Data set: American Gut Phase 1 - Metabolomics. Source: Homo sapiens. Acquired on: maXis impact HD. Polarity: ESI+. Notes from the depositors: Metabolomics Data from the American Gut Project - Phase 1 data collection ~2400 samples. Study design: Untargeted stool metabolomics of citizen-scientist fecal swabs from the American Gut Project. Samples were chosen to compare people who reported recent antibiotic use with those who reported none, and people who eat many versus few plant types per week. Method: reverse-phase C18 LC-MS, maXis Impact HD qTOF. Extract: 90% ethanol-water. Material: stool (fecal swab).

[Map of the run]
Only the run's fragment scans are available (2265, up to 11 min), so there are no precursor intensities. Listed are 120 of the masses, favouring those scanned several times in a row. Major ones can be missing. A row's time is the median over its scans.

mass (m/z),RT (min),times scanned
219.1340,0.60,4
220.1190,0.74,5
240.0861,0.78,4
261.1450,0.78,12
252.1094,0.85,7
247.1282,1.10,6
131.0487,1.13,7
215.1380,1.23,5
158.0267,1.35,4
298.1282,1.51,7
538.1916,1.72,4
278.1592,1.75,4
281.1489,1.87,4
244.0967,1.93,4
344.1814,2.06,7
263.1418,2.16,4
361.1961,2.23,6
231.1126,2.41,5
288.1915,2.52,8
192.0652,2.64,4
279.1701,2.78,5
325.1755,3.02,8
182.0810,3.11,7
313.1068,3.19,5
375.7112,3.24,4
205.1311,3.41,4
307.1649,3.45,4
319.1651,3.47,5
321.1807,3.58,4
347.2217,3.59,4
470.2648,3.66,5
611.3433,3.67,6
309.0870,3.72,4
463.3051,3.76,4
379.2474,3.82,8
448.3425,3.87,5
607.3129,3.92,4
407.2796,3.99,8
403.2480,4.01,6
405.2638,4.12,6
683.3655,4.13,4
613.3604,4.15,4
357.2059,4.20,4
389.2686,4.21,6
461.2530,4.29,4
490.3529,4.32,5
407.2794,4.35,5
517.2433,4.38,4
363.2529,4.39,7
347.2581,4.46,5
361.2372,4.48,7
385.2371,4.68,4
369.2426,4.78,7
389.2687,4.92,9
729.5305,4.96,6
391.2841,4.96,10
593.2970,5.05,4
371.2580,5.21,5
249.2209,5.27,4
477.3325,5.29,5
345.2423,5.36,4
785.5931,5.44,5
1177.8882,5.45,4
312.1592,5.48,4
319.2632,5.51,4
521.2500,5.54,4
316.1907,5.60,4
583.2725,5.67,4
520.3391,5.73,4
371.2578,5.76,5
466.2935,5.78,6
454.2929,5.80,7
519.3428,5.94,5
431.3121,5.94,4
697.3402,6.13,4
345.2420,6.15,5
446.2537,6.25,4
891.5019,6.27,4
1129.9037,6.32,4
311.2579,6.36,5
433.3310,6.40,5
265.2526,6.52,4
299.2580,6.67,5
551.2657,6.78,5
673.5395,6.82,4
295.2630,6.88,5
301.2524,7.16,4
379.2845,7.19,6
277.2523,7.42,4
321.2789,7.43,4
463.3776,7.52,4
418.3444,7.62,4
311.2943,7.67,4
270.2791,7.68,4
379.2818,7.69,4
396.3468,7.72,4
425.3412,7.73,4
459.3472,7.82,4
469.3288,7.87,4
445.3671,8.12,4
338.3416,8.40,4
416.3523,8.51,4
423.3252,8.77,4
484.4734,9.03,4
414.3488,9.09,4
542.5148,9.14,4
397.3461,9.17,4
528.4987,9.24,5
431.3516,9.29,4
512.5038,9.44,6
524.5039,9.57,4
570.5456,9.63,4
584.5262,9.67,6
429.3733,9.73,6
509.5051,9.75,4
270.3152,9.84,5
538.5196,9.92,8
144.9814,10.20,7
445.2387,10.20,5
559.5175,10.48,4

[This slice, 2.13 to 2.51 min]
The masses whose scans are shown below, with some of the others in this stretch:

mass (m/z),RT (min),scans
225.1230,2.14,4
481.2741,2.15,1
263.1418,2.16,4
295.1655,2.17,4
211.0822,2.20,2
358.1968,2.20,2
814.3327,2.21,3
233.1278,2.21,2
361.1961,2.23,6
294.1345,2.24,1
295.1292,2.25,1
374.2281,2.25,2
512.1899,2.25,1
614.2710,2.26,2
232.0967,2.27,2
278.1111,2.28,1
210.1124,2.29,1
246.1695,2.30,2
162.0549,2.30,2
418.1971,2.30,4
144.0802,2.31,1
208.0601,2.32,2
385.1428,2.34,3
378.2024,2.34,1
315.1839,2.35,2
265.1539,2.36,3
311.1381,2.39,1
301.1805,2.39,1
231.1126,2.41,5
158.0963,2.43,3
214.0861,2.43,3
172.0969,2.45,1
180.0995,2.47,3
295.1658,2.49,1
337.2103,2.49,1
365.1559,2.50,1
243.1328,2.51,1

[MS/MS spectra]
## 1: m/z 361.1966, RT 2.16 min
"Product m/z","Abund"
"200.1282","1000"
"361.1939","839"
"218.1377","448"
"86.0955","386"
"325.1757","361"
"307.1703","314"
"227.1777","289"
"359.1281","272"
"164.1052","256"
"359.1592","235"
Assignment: Neutral losses: 2 H2O to 325.1757. Tentative formulas, best first: C16H29N2O7+, score 0.54. The first would be C16H28N2O7 as [M+H]+. If C16H29N2O7+: fragment formulas: 325.1757 C16H25N2O5+, 218.1377 C10H20NO4+, 200.1282 C10H18NO3+, 86.0955 C5H12N+.

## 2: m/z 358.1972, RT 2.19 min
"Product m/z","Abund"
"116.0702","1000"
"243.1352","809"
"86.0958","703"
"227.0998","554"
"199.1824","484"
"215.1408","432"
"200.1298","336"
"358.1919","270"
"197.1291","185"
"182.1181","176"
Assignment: Best ion formula, uncertain: C16H28N3O6+. Estimated probability 0.60.
Structure candidates for C16H27N3O6 [M+H]+, most likely first:
- Ile-Glu-Pro, CCC(C)C(N)C(=O)NC(CCC(=O)O)C(=O)N1CCCC1C(=O)O 19%
- Leu-Glu-Pro, CC(C)CC(N)C(=O)NC(CCC(=O)O)C(=O)N1CCCC1C(=O)O 8%
- Glu-Ile-Pro, CCC(C)C(NC(=O)C(N)CCC(=O)O)C(=O)N1CCCC1C(=O)O 6%
- Glu-Leu-Pro, CC(C)CC(NC(=O)C(N)CCC(=O)O)C(=O)N1CCCC1C(=O)O 5%
- not listed 62%
Peak assignments:
- 86.0958 C5H12N+
- 116.0702 C5H10NO2+
- 182.1181 C10H16NO2+
- 200.1298 C13H16N2+•
- 215.1408 C13H17N3+•
- 243.1352 C14H17N3O+•

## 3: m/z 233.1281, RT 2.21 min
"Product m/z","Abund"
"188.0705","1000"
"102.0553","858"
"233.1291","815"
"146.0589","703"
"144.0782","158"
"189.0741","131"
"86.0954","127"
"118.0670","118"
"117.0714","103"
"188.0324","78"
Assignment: C13H17N2O2+; most likely C13H16N2O2 as [M+H]+. No structure assigned. A better scan would help confirm this. Estimated probability 0.93.
Structure candidates for C13H16N2O2 [M+H]+, most likely first:
- 2-(dimethylamino)-3-(1H-indol-3-yl)propanoic acid, CN(C)C(Cc1c[nH]c2ccccc12)C(=O)O 48%
- not listed 52%
Peak assignments:
- 86.0954 C5H12N+
- 102.0553 C4H8NO2+
- 146.0589 C9H8NO+
- 188.0705 C11H10NO2+
- 233.1291 C13H17N2O2+ (precursor)

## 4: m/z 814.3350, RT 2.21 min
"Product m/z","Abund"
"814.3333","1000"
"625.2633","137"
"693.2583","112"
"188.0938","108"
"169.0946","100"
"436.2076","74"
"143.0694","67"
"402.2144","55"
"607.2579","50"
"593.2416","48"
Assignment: No annotation.

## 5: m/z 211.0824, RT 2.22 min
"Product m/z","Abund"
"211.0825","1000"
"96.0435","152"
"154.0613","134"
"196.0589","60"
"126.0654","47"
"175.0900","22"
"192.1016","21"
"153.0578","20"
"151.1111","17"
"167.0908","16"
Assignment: [M+H]+ of C8H10N4O3; best candidate, uncertain: 1,3,7-trimethyluric acid, Cn1c(=O)c2c(nc(O)n2C)n(C)c1=O. Estimated probability 0.58.
Structure candidates for C8H10N4O3 [M+H]+, most likely first:
- 1,3,7-trimethyluric acid, Cn1c(=O)c2c(nc(O)n2C)n(C)c1=O 58%
- 1,3,9-trimethyluric acid, Cn1c(=O)c2[nH]c(=O)n(C)c2n(C)c1=O 14%
- 1,7,9-trimethyl-3H-purine-2,6,8-trione, Cn1c(=O)[nH]c2c(c1=O)n(C)c(=O)n2C 12%
- not listed 16%
Peak assignments:
- 96.0435 C5H6NO+
- 126.0654 C5H8N3O+
- 154.0613 C6H8N3O2+
- 196.0589 C7H8N4O3+•
- 211.0825 C8H11N4O3+ (precursor)

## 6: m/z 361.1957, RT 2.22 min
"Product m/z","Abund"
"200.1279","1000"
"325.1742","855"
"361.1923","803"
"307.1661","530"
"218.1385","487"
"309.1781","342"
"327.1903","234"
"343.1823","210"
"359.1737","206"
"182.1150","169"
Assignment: Neutral losses: 2 H2O to 325.1742.

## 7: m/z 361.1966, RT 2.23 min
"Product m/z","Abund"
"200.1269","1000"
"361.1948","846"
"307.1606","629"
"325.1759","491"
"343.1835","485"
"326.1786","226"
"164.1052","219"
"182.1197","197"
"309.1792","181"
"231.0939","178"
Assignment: C16H29N2O7+; most likely C16H28N2O7 as [M+H]+. No structure assigned. Estimated probability 0.71.
Peak assignments:
- 200.1269 C10H18NO3+
- 325.1759 C16H25N2O5+
- 361.1948 C16H29N2O7+ (precursor)

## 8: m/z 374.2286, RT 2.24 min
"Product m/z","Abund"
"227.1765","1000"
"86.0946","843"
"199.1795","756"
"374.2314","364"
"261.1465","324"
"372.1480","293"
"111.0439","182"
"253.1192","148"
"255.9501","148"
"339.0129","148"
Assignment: By mass alone: 111.0439 C6H7O2+.

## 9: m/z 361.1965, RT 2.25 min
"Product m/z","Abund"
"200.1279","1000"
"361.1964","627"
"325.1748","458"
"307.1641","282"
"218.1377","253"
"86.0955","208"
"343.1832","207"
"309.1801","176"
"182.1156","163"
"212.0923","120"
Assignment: Best ion formula, uncertain: C16H29N2O7+. Estimated probability 0.57.
Peak assignments:
- 86.0955 C5H12N+
- 200.1279 C10H18NO3+
- 212.0923 C10H14NO4+
- 218.1377 C10H20NO4+
- 307.1641 C16H23N2O4+
- 325.1748 C16H25N2O5+
- 361.1964 C16H29N2O7+ (precursor)

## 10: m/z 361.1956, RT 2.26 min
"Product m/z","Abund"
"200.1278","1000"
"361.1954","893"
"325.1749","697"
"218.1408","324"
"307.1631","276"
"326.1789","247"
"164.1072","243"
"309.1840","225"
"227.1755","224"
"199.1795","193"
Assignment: Best ion formula, uncertain: C16H29N2O7+. Estimated probability 0.81.
Peak assignments:
- 164.1072 C10H14NO+
- 199.1795 C11H23N2O+
- 200.1278 C10H18NO3+
- 218.1408 C13H18N2O+•
- 227.1755 C12H23N2O2+
- 325.1749 C16H25N2O5+
- 361.1954 C16H29N2O7+ (precursor)

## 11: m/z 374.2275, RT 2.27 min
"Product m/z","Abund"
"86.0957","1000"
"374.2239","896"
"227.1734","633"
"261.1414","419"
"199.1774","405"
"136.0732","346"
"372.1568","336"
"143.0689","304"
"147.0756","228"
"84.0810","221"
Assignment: By mass alone: 147.0756 C5H11N2O3+, 86.0957 C5H12N+, 84.0810 C5H10N+. Possible markers: 86.0957 (leucine or isoleucine immonium), 84.0810 (lysine or pipecolate immonium).

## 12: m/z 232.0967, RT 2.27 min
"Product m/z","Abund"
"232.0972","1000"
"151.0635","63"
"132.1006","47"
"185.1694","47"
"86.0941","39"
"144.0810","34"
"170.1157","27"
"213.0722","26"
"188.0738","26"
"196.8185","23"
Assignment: The ion is C13H14NO3+. A better scan would help confirm this.

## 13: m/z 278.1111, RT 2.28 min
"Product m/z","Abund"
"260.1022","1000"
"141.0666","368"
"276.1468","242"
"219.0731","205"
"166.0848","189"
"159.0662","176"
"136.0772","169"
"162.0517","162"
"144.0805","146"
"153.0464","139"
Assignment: By mass alone: 159.0662 C8H7N4+.

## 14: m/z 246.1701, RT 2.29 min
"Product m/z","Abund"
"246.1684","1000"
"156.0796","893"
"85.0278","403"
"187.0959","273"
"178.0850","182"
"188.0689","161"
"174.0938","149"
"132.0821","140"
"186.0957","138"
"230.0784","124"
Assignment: The ion is C12H24NO4+. A better scan would help confirm this.

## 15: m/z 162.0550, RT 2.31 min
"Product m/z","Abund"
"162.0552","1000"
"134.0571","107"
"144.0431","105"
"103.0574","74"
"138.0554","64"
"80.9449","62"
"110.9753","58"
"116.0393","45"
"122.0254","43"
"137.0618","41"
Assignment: Best ion formula, uncertain: C9H8NO2+.

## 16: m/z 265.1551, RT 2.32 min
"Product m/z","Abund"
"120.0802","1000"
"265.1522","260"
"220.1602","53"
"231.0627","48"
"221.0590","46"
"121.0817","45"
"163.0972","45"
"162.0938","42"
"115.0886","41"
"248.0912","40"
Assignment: C14H21N2O3+; most likely C14H20N2O3 as [M+H]+. No structure assigned. Estimated probability 0.83. Class: Carboxylic acids and derivatives.
Peak assignments:
- 120.0802 C8H10N+
- 265.1522 C14H21N2O3+ (precursor)

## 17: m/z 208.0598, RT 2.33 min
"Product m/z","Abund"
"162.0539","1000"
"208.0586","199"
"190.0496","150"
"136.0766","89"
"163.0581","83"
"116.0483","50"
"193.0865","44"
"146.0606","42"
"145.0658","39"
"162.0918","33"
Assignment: C10H10NO4+; most likely C10H9NO4 as [M+H]+. No structure assigned. A better scan would help confirm this. Estimated probability 0.91.
Structure candidates for C10H9NO4 [M+H]+, most likely first:
- 2-(6-hydroxy-2-oxo-1,3-dihydroindol-3-yl)acetic acid, O=C(O)CC1C(=O)Nc2cc(O)ccc21 15%
- 2-(5-hydroxy-2-oxo-1,3-dihydroindol-3-yl)acetic acid, O=C(O)CC1C(=O)Nc2ccc(O)cc21 (in silico) 6%
- not listed 79%
Peak assignments:
- 116.0483 C8H6N+
- 146.0606 C9H8NO+
- 162.0539 C9H8NO2+
- 190.0496 C10H8NO3+
- 208.0586 C10H10NO4+ (precursor)

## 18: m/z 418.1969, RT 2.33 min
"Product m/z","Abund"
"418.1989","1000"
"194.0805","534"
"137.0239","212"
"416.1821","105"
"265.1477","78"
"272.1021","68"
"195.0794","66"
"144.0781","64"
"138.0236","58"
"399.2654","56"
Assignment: Best ion formula, uncertain: C21H28N3O6+. Estimated probability 0.59.
Structure candidates for C21H27N3O6 [M+H]+, most likely first:
- O=C(NCCCCNCCCNC(=O)c1cccc(O)c1O)c1cccc(O)c1O 16%
- mygalin, O=C(NCCCCNCCCNC(=O)c1cc(O)ccc1O)c1cc(O)ccc1O 8%
- CN(CCCNC(=O)c1cccc(O)c1O)CCCNC(=O)c1cccc(O)c1O (in silico) 5%
- not listed 71%
Peak assignments:
- 137.0239 C7H5O3+
- 194.0805 C10H12NO3+
- 195.0794 C14H11O+
- 272.1021 C14H14N3O3+
- 418.1989 C21H28N3O6+ (precursor)

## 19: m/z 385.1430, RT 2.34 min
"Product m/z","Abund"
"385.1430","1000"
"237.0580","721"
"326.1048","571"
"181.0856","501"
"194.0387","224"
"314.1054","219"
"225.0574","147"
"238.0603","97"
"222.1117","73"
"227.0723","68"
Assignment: Best ion formula, uncertain: C17H25N2O6S+. Estimated probability 0.72.
Peak assignments:
- 181.0856 C10H13O3+
- 194.0387 C10H10O2S+•
- 222.1117 C12H16NO3+
- 225.0574 C11H13O3S+
- 227.0723 C11H15O3S+
- 237.0580 C12H13O3S+
- 314.1054 C14H20NO5S+
- 326.1048 C15H20NO5S+
- 385.1430 C17H25N2O6S+ (precursor)

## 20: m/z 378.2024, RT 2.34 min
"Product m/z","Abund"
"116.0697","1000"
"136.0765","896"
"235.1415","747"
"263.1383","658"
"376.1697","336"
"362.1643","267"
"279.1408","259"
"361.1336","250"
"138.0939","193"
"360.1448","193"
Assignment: C19H28N3O5+; most likely C19H27N3O5 as [M+H]+. No structure assigned.

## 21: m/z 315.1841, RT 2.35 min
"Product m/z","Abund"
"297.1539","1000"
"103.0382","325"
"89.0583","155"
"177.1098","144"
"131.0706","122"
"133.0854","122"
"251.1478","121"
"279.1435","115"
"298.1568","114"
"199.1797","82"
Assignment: Likely magnesium adduct ion: MgC15H31O3S+. Estimated probability 0.50.

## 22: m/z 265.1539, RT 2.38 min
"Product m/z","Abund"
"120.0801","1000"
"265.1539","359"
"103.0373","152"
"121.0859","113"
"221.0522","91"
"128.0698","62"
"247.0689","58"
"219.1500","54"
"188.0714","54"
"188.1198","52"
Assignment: C14H21N2O3+; most likely C14H20N2O3 as [M+H]+. No structure assigned. Estimated probability 0.92.
Structure candidates for C14H20N2O3 [M+H]+, most likely first:
- Phenylalanylvaline, CC(C)C(NC(=O)C(N)Cc1ccccc1)C(=O)O 19%
- not listed 81%
Peak assignments:
- 120.0801 C8H10N+
- 128.0698 C6H10NO2+
- 265.1539 C14H21N2O3+ (precursor)

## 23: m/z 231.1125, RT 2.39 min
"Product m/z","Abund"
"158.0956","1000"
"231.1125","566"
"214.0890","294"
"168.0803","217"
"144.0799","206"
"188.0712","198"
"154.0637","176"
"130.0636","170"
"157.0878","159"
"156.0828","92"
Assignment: Likely Tetrahydroharman-3-carboxylic acid, CC1NC(C(=O)O)Cc2c1[nH]c1ccccc21 (C13H14N2O2, [M+H]+). A better scan would help confirm this. Estimated probability 0.77.
Structure candidates for C13H14N2O2 [M+H]+, most likely first:
- Tetrahydroharman-3-carboxylic acid, CC1NC(C(=O)O)Cc2c1[nH]c1ccccc21 77%
- not listed 23%
Peak assignments:
- 144.0799 C10H10N+
- 157.0878 C11H11N+•
- 158.0956 C11H12N+
- 168.0803 C12H10N+
- 231.1125 C13H15N2O2+ (precursor)

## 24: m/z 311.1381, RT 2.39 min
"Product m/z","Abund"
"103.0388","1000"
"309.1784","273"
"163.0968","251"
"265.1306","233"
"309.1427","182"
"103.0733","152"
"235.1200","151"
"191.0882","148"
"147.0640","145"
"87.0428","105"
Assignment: Best ion formula, uncertain: C18H19N2O3+.

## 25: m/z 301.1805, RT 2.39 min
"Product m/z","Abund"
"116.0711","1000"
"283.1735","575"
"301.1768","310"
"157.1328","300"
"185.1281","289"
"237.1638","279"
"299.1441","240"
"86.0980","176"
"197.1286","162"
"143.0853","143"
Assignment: Neutral losses: CH2O2 + H2O to 237.1638. By mass alone: 143.0853 C11H11+.

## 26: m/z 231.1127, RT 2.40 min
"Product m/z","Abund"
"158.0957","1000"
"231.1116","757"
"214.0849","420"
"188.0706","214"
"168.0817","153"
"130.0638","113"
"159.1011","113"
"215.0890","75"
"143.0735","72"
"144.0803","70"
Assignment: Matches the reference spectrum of Tetrahydroharman-3-carboxylic acid. Formula C13H14N2O2, ion [M+H]+, structure CC1NC(C(=O)O)Cc2c1[nH]c1ccccc21.
Peak assignments:
- 130.0638 C9H8N+ indolylmethyl (quinolinium)
- 144.0803 C10H10N+
- 158.0957 C11H12N+
- 188.0706 C11H10NO2+
- 214.0849 C13H12NO2+
- 231.1116 C13H15N2O2+ (precursor)

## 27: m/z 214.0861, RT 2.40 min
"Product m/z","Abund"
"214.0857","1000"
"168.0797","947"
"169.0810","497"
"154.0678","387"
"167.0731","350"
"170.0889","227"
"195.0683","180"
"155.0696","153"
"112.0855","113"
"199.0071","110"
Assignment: Appears at about the same time as scan 23, and together they fit one molecule, C13H14N2O2, as [M+H]+ there and [M+H-NH3]+ here. The ion is then C13H12NO2+.

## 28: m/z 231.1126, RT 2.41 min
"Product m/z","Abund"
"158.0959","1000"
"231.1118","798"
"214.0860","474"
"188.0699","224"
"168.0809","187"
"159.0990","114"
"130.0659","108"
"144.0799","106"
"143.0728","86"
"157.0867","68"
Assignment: [M+H]+, C13H14N2O2, CC1NC(C(=O)O)Cc2c1[nH]c1ccccc21, Tetrahydroharman-3-carboxylic acid [level 2].
Peak assignments:
- 144.0799 C10H10N+
- 158.0959 C11H12N+
- 168.0809 C12H10N+
- 188.0699 C11H10NO2+
- 214.0860 C13H12NO2+
- 231.1118 C13H15N2O2+ (precursor)

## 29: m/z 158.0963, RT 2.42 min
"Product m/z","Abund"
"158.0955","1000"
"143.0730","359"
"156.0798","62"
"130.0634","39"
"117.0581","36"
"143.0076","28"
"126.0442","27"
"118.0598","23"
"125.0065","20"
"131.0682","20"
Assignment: C11H12N+; most likely C11H11N as [M+H]+. No structure assigned. A better scan would help confirm this. Estimated probability 0.88.
Peak assignments:
- 143.0730 C10H9N+•
- 158.0955 C11H12N+ (precursor)

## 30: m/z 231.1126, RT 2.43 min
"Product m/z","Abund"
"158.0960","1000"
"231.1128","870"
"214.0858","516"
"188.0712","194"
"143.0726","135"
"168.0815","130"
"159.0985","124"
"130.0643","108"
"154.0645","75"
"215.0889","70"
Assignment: Level 2: Tetrahydroharman-3-carboxylic acid | C13H14N2O2 | [M+H]+ | CC1NC(C(=O)O)Cc2c1[nH]c1ccccc21.
Peak assignments:
- 130.0643 C9H8N+ indolylmethyl (quinolinium)
- 143.0726 C10H9N+•
- 154.0645 C11H8N+
- 158.0960 C11H12N+
- 214.0858 C13H12NO2+
- 231.1128 C13H15N2O2+ (precursor)

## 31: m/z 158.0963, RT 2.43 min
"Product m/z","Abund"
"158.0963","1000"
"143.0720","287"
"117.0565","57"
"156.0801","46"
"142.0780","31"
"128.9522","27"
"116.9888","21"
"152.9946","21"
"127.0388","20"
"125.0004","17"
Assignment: The ion is C11H12N+. May be an in-source fragment. Estimated probability 0.96.
Peak assignments:
- 117.0565 C8H7N+•
- 142.0780 C11H10+•
- 143.0720 C10H9N+•
- 158.0963 C11H12N+ (precursor)

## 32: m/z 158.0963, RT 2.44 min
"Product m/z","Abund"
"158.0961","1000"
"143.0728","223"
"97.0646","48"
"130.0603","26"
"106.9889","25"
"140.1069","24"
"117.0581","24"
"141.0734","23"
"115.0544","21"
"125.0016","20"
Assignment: The ion is C11H12N+. May be an in-source fragment. Estimated probability 0.95.
Peak assignments:
- 115.0544 C9H7+
- 143.0728 C10H9N+•
- 158.0961 C11H12N+ (precursor)

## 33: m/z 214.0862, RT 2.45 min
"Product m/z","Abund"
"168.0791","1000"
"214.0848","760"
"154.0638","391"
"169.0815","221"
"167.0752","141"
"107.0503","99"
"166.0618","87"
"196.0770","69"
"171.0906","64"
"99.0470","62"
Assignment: Comes out with scan 23, and together they fit one molecule, C13H14N2O2, as [M+H]+ there and [M+H-NH3]+ here. So this ion is probably C13H12NO2+.

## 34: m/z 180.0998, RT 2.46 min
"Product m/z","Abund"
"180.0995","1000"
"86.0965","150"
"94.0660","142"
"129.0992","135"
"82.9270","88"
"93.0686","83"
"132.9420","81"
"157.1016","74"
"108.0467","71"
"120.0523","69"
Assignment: Best ion formula, uncertain: C8H15NNaO2+. A better scan would help confirm this.

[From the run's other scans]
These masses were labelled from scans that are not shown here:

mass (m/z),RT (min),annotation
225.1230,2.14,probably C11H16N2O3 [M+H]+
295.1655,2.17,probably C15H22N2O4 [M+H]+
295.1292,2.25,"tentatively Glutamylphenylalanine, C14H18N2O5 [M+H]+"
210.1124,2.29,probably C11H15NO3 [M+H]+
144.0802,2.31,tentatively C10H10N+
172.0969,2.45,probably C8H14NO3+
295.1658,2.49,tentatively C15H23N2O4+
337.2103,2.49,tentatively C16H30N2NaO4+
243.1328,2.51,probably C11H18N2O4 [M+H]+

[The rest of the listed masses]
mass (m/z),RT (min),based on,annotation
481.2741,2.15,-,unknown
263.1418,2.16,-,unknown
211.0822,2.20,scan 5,"tentatively 1,3,7-trimethyluric acid, C8H10N4O3 [M+H]+"
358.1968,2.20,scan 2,tentatively C16H28N3O6+
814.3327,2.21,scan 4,unknown
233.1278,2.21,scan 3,probably C13H16N2O2 [M+H]+
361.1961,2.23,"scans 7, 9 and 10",probably C16H28N2O7 [M+H]+
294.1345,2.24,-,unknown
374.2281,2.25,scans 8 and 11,unknown
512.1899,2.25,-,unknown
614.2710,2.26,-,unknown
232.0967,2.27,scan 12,probably C13H14NO3+
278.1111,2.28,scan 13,unknown
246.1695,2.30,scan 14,probably C12H24NO4+
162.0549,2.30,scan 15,tentatively C9H8NO2+
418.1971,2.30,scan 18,tentatively C21H28N3O6+
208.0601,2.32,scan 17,probably C10H9NO4 [M+H]+
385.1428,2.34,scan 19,tentatively C17H25N2O6S+
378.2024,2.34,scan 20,probably C19H27N3O5 [M+H]+
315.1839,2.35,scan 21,"probably a magnesium adduct ion, in a PEG-type series, so probably a contaminant"
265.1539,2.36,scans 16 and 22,probably C14H20N2O3 [M+H]+
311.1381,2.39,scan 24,tentatively C18H19N2O3+
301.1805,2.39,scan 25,unknown
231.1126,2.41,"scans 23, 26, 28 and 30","likely Tetrahydroharman-3-carboxylic acid, C13H14N2O2 [M+H]+"
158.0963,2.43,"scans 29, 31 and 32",probably C11H11N [M+H]+
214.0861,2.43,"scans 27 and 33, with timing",probably [M+H-NH3]+ of the molecule that gives 231.1126 (likely Tetrahydroharman-3-carboxylic acid)
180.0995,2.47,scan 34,tentatively C8H15NNaO2+
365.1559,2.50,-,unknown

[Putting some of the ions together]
- At 2.41 min, 2 masses probably come from one molecule, likely Tetrahydroharman-3-carboxylic acid (C13H14N2O2): 231.1126 [M+H]+ and 214.0861 [M+H-NH3]+.